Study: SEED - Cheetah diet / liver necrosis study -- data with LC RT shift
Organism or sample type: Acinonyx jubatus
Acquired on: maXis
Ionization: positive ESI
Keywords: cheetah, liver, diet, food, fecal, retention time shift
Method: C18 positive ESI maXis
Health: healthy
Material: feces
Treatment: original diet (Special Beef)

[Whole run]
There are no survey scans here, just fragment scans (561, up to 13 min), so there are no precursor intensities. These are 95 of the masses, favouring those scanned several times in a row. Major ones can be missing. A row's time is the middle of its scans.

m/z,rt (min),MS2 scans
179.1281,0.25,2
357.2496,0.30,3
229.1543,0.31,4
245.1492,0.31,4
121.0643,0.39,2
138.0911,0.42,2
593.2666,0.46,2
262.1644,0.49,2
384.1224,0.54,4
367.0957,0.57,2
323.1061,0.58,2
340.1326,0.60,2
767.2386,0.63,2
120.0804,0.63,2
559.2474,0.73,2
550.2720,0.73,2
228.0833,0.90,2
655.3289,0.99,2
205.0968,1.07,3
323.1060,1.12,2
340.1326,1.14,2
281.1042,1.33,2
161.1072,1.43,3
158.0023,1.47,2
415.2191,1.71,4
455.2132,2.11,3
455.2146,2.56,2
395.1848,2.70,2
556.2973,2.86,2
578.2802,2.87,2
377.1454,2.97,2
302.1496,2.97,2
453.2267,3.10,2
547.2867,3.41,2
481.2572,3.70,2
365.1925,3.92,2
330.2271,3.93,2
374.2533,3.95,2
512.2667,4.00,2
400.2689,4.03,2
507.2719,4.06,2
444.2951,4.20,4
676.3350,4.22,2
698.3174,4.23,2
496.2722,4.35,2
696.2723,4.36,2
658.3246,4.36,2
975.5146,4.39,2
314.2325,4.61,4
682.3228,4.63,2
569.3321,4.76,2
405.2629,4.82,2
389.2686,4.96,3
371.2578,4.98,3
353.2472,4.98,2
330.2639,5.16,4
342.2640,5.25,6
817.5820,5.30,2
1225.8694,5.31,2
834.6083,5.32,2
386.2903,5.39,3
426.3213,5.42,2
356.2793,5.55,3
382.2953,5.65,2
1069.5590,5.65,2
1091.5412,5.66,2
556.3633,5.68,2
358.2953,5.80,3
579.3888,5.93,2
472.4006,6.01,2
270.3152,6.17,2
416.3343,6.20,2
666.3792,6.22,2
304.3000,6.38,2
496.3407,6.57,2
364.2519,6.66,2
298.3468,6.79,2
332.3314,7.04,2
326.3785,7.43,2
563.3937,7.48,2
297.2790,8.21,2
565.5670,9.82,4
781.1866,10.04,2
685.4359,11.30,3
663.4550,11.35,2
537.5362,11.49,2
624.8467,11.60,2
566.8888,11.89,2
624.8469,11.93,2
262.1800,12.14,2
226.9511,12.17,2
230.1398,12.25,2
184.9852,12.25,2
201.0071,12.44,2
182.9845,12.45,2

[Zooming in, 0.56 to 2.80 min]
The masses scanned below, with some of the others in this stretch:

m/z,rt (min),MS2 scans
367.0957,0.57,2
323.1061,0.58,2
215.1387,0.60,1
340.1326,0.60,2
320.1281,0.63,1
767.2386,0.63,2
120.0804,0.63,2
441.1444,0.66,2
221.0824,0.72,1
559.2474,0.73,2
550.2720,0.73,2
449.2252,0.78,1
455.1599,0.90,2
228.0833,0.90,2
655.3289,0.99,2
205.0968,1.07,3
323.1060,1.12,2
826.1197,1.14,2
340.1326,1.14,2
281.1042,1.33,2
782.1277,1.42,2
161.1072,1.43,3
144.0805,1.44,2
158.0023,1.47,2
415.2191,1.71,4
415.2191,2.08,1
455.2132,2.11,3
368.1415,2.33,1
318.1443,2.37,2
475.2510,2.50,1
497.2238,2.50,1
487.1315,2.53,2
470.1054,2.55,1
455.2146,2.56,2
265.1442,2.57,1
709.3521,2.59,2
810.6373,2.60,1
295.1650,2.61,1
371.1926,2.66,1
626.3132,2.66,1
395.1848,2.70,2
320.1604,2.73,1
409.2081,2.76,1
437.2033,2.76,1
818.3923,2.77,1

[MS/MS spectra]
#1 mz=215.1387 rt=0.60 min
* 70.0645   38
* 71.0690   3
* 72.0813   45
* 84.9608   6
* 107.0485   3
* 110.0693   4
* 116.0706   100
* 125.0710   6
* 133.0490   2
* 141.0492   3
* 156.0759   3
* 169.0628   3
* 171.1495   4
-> Ion C10H19N2O3+, likely [M+H]+ of C10H18N2O3; structure open. Likely class: Carboxylic acids and derivatives.
Annotated peaks:
- 70.0645 C4H8N+
- 72.0813 C4H10N+
- 116.0706 C5H10NO2+ (C5H9NO lost)
- 125.0710 C6H9N2O+ (C4H10O2 lost)
- 171.1495 C9H19N2O+ (CO2 lost)

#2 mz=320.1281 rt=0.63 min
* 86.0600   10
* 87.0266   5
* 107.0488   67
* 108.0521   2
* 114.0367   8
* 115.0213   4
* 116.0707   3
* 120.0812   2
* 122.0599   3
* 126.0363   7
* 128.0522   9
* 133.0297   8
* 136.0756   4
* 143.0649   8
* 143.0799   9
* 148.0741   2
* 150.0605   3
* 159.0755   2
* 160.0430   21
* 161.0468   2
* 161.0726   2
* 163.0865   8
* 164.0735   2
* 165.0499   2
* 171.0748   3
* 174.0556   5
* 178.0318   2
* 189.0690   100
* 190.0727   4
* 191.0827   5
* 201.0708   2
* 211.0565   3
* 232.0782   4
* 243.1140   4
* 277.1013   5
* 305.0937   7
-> Ion C12H22N3O5S+, likely [M+H]+ of C12H21N3O5S; structure open. A better scan would help confirm this.
Possible structures for C12H21N3O5S [M+H]+ (probability):
- 13% CSCCC(NC(=O)CNC(=O)C1CC(O)CN1)C(=O)O (in silico)
- 87% none of these
Annotated peaks:
- 86.0600 C4H8NO+
- 87.0266 C4H7S+
- 107.0488 C7H7O+
- 114.0367 C5H8NS+
- 115.0213 C5H7OS+
- 126.0363 C6H8NS+
- 128.0522 C6H10NS+
- 136.0756 C8H10NO+
- 160.0430 C6H10NO2S+
- 163.0865 C9H11N2O+
- 189.0690 C7H13N2O2S+

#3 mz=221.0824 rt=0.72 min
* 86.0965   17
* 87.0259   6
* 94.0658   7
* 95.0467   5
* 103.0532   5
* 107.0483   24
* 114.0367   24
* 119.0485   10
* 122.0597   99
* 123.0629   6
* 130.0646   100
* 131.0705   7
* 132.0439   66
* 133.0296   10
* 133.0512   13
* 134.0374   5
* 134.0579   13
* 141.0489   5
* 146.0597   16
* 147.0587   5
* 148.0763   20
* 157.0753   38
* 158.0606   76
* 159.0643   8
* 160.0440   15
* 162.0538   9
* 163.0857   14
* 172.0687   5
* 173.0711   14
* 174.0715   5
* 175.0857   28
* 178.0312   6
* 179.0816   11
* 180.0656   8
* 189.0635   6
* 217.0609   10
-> Low-mass fragments fit 157.0753 C10H9N2+, 130.0646 C9H8N+. Possible markers: 130.0646 (indole methylene). No formula scored well. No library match.

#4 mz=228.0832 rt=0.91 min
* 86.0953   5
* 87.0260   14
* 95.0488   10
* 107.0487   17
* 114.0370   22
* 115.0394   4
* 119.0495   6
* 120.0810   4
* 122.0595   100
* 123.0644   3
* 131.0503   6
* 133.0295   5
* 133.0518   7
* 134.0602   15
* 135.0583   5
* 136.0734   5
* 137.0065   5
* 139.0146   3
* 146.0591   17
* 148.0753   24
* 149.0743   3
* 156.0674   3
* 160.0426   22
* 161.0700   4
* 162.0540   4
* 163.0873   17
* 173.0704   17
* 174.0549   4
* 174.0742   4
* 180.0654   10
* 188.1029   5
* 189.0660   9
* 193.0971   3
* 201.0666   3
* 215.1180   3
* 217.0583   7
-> No formula scored well. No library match.

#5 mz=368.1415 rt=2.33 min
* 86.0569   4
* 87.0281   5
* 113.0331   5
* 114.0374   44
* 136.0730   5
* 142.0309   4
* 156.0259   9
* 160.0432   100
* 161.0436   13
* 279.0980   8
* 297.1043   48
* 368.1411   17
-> Ion formula C14H23N3NaO7+; adduct and structure open. This ion alone may not settle the call. Much of the strong signal is not assigned to this ion.

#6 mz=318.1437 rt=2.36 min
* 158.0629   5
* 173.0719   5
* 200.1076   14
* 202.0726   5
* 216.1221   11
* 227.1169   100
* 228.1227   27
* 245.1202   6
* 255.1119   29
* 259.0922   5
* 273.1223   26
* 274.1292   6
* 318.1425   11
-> Ion formula probably C16H20N3O4+.
Annotated peaks:
- 227.1169 C14H15N2O+ (C2H5NO3 lost)
- 255.1119 C15H15N2O2+ (CH5NO2 lost)
- 273.1223 C15H17N2O3+ (CH3NO lost)
- 318.1425 C16H20N3O4+ (precursor)

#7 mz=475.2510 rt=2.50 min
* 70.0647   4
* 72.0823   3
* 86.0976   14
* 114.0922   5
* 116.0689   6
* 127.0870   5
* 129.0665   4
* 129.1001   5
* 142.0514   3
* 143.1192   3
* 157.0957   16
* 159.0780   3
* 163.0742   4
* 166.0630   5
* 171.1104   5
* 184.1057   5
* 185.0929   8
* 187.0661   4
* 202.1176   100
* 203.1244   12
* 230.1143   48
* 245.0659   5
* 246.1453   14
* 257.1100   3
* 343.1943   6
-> Ion formula probably C19H35N6O8+.
Annotated peaks:
- 127.0870 C6H11N2O+
- 202.1176 C8H16N3O3+
- 203.1244 C6H15N6O2+

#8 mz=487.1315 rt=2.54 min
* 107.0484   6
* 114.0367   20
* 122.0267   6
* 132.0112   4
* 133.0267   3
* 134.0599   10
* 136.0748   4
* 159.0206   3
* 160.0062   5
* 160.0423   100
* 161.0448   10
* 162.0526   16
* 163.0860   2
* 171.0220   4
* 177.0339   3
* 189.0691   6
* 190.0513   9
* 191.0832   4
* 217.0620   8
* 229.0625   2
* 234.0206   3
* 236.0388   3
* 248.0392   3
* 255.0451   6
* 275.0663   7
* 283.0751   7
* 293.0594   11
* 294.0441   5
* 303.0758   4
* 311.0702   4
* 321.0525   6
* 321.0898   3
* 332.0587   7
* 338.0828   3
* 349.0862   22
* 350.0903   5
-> Ion formula probably C19H27N4O7S2+.
Annotated peaks:
- 107.0484 C7H7O+
- 114.0367 C5H8NS+
- 122.0267 C3H8NO2S+
- 134.0599 C8H8NO+
- 160.0062 C5H6NO3S+
- 160.0423 C6H10NO2S+
- 283.0751 C12H15N2O4S+
- 293.0594 C13H13N2O4S+
- 311.0702 C13H15N2O5S+
- 332.0587 C16H14NO5S+

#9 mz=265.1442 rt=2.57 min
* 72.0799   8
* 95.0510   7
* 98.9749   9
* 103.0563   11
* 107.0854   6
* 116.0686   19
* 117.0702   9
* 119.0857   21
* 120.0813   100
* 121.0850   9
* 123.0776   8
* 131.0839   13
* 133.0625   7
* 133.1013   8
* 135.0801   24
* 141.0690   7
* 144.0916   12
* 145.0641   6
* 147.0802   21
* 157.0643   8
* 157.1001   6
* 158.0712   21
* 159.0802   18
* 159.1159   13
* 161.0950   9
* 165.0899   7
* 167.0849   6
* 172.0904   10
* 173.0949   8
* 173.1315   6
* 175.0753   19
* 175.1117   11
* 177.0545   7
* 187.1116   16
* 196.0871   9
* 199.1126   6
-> Losses from the precursor: C6H10O4 to 119.0857. Low-mass fragments fit 173.1315 C13H17+, 159.1159 C12H15+, 158.0712 C9H8N3+, 157.1001 C12H13+, 135.0801 C9H11O+, 133.1013 C10H13+, 119.0857 C9H11+, 107.0854 C8H11+, 72.0799 C4H10N+. No formula scored well. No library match.

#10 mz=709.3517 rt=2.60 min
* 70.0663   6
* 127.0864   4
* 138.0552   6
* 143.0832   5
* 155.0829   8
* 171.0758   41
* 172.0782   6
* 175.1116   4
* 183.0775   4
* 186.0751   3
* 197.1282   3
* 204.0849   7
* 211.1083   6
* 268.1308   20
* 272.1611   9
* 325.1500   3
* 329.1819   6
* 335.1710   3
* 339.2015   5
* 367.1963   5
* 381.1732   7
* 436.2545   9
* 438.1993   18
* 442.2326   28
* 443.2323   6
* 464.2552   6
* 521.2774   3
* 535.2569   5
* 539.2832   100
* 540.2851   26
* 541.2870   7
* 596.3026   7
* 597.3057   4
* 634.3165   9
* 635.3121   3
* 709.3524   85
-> Ion formula probably C31H49N8O11+.
Annotated peaks:
- 127.0864 C6H11N2O+
- 138.0552 C7H8NO2+
- 171.0758 C7H11N2O3+
- 268.1308 C13H14N7+
- 272.1611 C13H18N7+
- 442.2326 C24H32N3O5+
- 634.3165 C29H44N7O9+ (C2H5NO2 lost)
- 709.3524 C31H49N8O11+ (precursor)

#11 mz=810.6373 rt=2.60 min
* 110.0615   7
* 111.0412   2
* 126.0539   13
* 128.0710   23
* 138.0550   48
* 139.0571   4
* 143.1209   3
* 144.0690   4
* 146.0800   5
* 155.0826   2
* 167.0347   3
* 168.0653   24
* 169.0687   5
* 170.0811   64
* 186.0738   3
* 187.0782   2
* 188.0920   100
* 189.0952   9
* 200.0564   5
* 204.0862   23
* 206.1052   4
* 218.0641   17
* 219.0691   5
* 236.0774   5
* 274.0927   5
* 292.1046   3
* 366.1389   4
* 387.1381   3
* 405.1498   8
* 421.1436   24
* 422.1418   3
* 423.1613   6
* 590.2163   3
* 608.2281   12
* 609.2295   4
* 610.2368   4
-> Low-mass fragments fit 170.0811 C8H12NO3+, 168.0653 C8H10NO3+, 138.0550 C7H8NO2+. No formula scored well. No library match.

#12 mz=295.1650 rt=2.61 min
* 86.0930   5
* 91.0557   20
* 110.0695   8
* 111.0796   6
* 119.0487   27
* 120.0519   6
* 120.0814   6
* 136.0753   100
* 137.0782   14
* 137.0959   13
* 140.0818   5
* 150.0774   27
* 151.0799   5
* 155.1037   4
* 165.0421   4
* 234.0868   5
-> Likely H-Tyr-Leu-OH, CC(C)CC(NC(=O)C(N)Cc1ccc(O)cc1)C(=O)O or a close isomer (C15H22N2O4, [M+H]+). Likely class: Carboxylic acids and derivatives. A better scan would help confirm this.
Annotated peaks:
- 111.0796 C7H11O+
- 119.0487 C8H7O+
- 120.0814 C8H10N+
- 136.0753 C8H10NO+
- 137.0959 C9H13O+
- 150.0774 C8H10N2O+•

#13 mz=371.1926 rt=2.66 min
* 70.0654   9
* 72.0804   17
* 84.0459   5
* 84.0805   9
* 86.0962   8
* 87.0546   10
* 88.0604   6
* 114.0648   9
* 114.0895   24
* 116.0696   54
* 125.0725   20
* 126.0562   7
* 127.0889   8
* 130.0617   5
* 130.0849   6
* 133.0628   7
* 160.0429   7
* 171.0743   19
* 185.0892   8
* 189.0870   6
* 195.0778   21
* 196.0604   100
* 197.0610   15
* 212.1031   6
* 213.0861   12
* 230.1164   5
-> Ion formula probably C16H27N4O6+. This ion alone may not settle the call.
Annotated peaks:
- 70.0654 C4H8N+
- 72.0804 C4H10N+
- 84.0805 C5H10N+
- 86.0962 C5H12N+
- 87.0546 C3H7N2O+
- 116.0696 C5H10NO2+
- 130.0617 C4H8N3O2+
- 189.0870 C7H13N2O4+
- 195.0778 C12H9N3+•
- 196.0604 C9H10NO4+
- 212.1031 C9H14N3O3+
- 213.0861 C9H13N2O4+
- 230.1164 C14H16NO2+

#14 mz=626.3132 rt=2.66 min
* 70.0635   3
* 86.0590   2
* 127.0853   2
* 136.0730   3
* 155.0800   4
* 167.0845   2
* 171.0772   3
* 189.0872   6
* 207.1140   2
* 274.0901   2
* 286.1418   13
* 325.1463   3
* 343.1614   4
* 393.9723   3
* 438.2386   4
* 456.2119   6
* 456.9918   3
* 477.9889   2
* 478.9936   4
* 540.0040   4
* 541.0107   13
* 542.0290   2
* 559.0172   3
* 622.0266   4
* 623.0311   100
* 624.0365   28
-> Ion formula probably C27H44N7O10+. Much of the strong signal is not assigned to this ion.

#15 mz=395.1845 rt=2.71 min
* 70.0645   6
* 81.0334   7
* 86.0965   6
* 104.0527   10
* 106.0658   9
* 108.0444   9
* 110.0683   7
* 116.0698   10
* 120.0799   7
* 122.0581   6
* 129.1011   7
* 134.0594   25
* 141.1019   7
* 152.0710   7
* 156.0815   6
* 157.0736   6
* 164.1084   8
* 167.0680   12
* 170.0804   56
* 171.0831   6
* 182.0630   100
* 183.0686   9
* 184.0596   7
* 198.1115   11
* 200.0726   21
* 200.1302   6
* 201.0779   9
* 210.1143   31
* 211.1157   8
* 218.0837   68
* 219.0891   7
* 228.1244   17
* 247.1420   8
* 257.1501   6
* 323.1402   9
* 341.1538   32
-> Low-mass fragments fit 141.1019 C7H13N2O+, 120.0799 C8H10N+, 116.0698 C5H10NO2+, 108.0444 C6H6NO+, 86.0965 C5H12N+, 81.0334 C5H5O+, 70.0645 C4H8N+. No formula scored well. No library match.

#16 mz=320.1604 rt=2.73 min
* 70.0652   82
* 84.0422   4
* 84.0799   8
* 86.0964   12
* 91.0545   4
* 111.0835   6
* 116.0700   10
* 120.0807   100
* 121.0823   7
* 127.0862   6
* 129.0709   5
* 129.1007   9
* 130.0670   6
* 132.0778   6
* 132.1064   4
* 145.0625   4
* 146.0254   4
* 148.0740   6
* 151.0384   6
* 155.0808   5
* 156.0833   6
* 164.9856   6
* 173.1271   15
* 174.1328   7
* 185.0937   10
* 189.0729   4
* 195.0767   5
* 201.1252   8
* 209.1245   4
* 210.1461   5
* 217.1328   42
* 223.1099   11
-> Likely Pro-Phe-Gly, O=C(O)CNC(=O)C(Cc1ccccc1)NC(=O)C1CCCN1 or a close isomer (C16H21N3O4, [M+H]+). Likely class: Polypeptides.
Annotated peaks:
- 70.0652 C4H8N+
- 84.0799 C5H10N+
- 86.0964 C5H12N+
- 91.0545 C7H7+
- 116.0700 C5H10NO2+
- 120.0807 C8H10N+
- 127.0862 C6H11N2O+
- 151.0384 C8H7O3+
- 155.0808 C7H11N2O2+
- 173.1271 C8H17N2O2+
- 195.0767 C9H11N2O3+
- 217.1328 C13H17N2O+
- 223.1099 C14H13N3+•

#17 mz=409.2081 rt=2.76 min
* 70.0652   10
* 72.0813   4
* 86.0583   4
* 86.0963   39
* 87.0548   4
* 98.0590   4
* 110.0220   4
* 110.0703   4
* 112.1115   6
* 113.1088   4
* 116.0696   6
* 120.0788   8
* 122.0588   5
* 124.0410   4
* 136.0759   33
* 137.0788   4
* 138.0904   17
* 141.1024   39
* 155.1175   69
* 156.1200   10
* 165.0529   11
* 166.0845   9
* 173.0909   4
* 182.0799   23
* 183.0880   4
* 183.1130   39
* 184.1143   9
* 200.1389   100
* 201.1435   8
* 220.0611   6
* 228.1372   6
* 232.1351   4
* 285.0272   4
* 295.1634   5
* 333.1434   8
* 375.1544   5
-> [M+H]+ of C19H28N4O6; a weak lead is Asn-Leu-Tyr, CC(C)CC(NC(=O)C(N)CC(N)=O)C(=O)NC(Cc1ccc(O)cc1)C(=O)O or something close to it. Likely class: Polypeptides.
Possible structures for C19H28N4O6 [M+H]+ (probability):
- 42% Asn-Leu-Tyr, CC(C)CC(NC(=O)C(N)CC(N)=O)C(=O)NC(Cc1ccc(O)cc1)C(=O)O
- 10% Asn-Ile-Tyr, CCC(C)C(NC(=O)C(N)CC(N)=O)C(=O)NC(Cc1ccc(O)cc1)C(=O)O
- 48% none of these
Annotated peaks:
- 70.0652 C4H8N+
- 86.0963 C5H12N+
- 112.1115 C7H14N+
- 116.0696 C5H10NO2+
- 122.0588 C7H8NO+
- 136.0759 C8H10NO+
- 138.0904 C8H12NO+
- 141.1024 C7H13N2O+
- 155.1175 C8H15N2O+
- 165.0529 C7H7N3O2+•
- 182.0799 C9H12NO3+
- 183.0880 C7H11N4O2+
- 183.1130 C9H15N2O2+
- 200.1389 C9H18N3O2+
- 228.1372 C15H18NO+
- 295.1634 C15H23N2O4+
- 333.1434 C17H21N2O5+ (C2H8N2O lost)

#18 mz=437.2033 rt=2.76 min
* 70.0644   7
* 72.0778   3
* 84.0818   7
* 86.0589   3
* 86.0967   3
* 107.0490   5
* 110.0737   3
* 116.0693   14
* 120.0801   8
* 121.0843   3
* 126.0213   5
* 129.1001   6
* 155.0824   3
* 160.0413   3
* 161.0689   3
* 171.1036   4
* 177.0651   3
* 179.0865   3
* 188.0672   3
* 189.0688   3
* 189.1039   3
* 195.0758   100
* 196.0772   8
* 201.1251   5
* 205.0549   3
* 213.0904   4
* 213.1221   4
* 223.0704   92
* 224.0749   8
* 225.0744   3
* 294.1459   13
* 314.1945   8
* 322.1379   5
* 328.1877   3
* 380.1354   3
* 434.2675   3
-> Ion formula probably C20H29N4O7+.
Annotated peaks:
- 70.0644 C4H8N+
- 107.0490 C7H7O+
- 120.0801 C8H10N+
- 195.0758 C9H11N2O3+
- 213.0904 C14H13O2+
- 223.0704 C10H11N2O4+
- 322.1379 C15H20N3O5+

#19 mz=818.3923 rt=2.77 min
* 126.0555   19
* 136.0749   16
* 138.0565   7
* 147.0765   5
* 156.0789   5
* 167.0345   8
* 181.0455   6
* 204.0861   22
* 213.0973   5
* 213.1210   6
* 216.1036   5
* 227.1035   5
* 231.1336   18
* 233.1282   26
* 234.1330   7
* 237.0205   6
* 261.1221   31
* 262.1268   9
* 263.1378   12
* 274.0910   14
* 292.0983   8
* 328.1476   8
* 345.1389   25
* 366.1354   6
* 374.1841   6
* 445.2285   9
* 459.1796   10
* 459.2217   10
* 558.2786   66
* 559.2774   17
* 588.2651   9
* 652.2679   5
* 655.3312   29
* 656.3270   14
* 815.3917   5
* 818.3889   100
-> Low-mass fragments fit 147.0765 C5H11N2O3+. No formula scored well. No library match.

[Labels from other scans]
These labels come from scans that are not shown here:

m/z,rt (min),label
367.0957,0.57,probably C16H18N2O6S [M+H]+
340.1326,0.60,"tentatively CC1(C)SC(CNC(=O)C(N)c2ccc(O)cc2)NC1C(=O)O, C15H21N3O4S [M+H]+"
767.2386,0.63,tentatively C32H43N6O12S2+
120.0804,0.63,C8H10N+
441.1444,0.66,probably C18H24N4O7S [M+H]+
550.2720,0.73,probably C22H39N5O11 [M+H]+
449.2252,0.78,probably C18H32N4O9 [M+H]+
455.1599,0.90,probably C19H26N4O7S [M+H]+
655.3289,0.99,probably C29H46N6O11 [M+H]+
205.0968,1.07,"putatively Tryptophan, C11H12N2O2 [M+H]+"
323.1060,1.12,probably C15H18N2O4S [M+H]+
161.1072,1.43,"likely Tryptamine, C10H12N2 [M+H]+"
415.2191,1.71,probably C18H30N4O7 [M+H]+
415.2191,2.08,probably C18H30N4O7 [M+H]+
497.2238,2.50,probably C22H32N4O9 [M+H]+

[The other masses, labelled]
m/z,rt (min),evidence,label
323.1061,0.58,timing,probably [M+H-NH3]+ of the molecule that gives 340.1326 (tentatively CC1(C)SC(CNC(=O)C(N)c2ccc(O)cc2)NC1C(=O)O)
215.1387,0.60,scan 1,probably C10H18N2O3 [M+H]+
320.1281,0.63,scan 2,probably C12H21N3O5S [M+H]+
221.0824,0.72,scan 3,unknown
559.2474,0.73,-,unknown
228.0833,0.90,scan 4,unknown
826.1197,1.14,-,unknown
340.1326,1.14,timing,probably [M+NH4]+ of the molecule that gives 323.1060 (C15H18N2O4S)
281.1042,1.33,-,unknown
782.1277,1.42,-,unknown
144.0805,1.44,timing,probably [M+H-NH3]+ of the molecule that gives 161.1072 (likely Tryptamine)
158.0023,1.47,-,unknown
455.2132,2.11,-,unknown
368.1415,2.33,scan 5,probably C14H23N3NaO7+ (the spectrum may be mixed)
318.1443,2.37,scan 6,tentatively C16H20N3O4+
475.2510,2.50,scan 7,tentatively C19H35N6O8+
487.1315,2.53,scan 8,tentatively C19H27N4O7S2+
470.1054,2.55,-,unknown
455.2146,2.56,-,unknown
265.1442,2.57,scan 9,unknown
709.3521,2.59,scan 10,tentatively C31H49N8O11+
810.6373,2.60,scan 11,unknown
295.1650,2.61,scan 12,"likely H-Tyr-Leu-OH or an isomer, C15H22N2O4 [M+H]+"
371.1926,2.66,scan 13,tentatively C16H27N4O6+
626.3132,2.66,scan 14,tentatively C27H44N7O10+ (the spectrum may be mixed)
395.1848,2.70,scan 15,unknown
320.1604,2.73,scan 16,"likely Pro-Phe-Gly or an isomer, C16H21N3O4 [M+H]+"
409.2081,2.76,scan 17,"tentatively Asn-Leu-Tyr or an isomer, C19H28N4O6 [M+H]+"
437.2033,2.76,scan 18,tentatively C20H29N4O7+
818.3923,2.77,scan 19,unknown

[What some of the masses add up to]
- At 0.60 min, 2 masses probably come from one molecule, tentatively CC1(C)SC(CNC(=O)C(N)c2ccc(O)cc2)NC1C(=O)O (C15H21N3O4S): 340.1326 [M+H]+ and 323.1061 [M+H-NH3]+.
- At 1.12 min, 2 masses probably come from one molecule, C15H18N2O4S: 323.1060 [M+H]+ and 340.1326 [M+NH4]+.
- At 1.43 min, 2 masses probably come from one molecule, likely Tryptamine (C10H12N2): 161.1072 [M+H]+ and 144.0805 [M+H-NH3]+.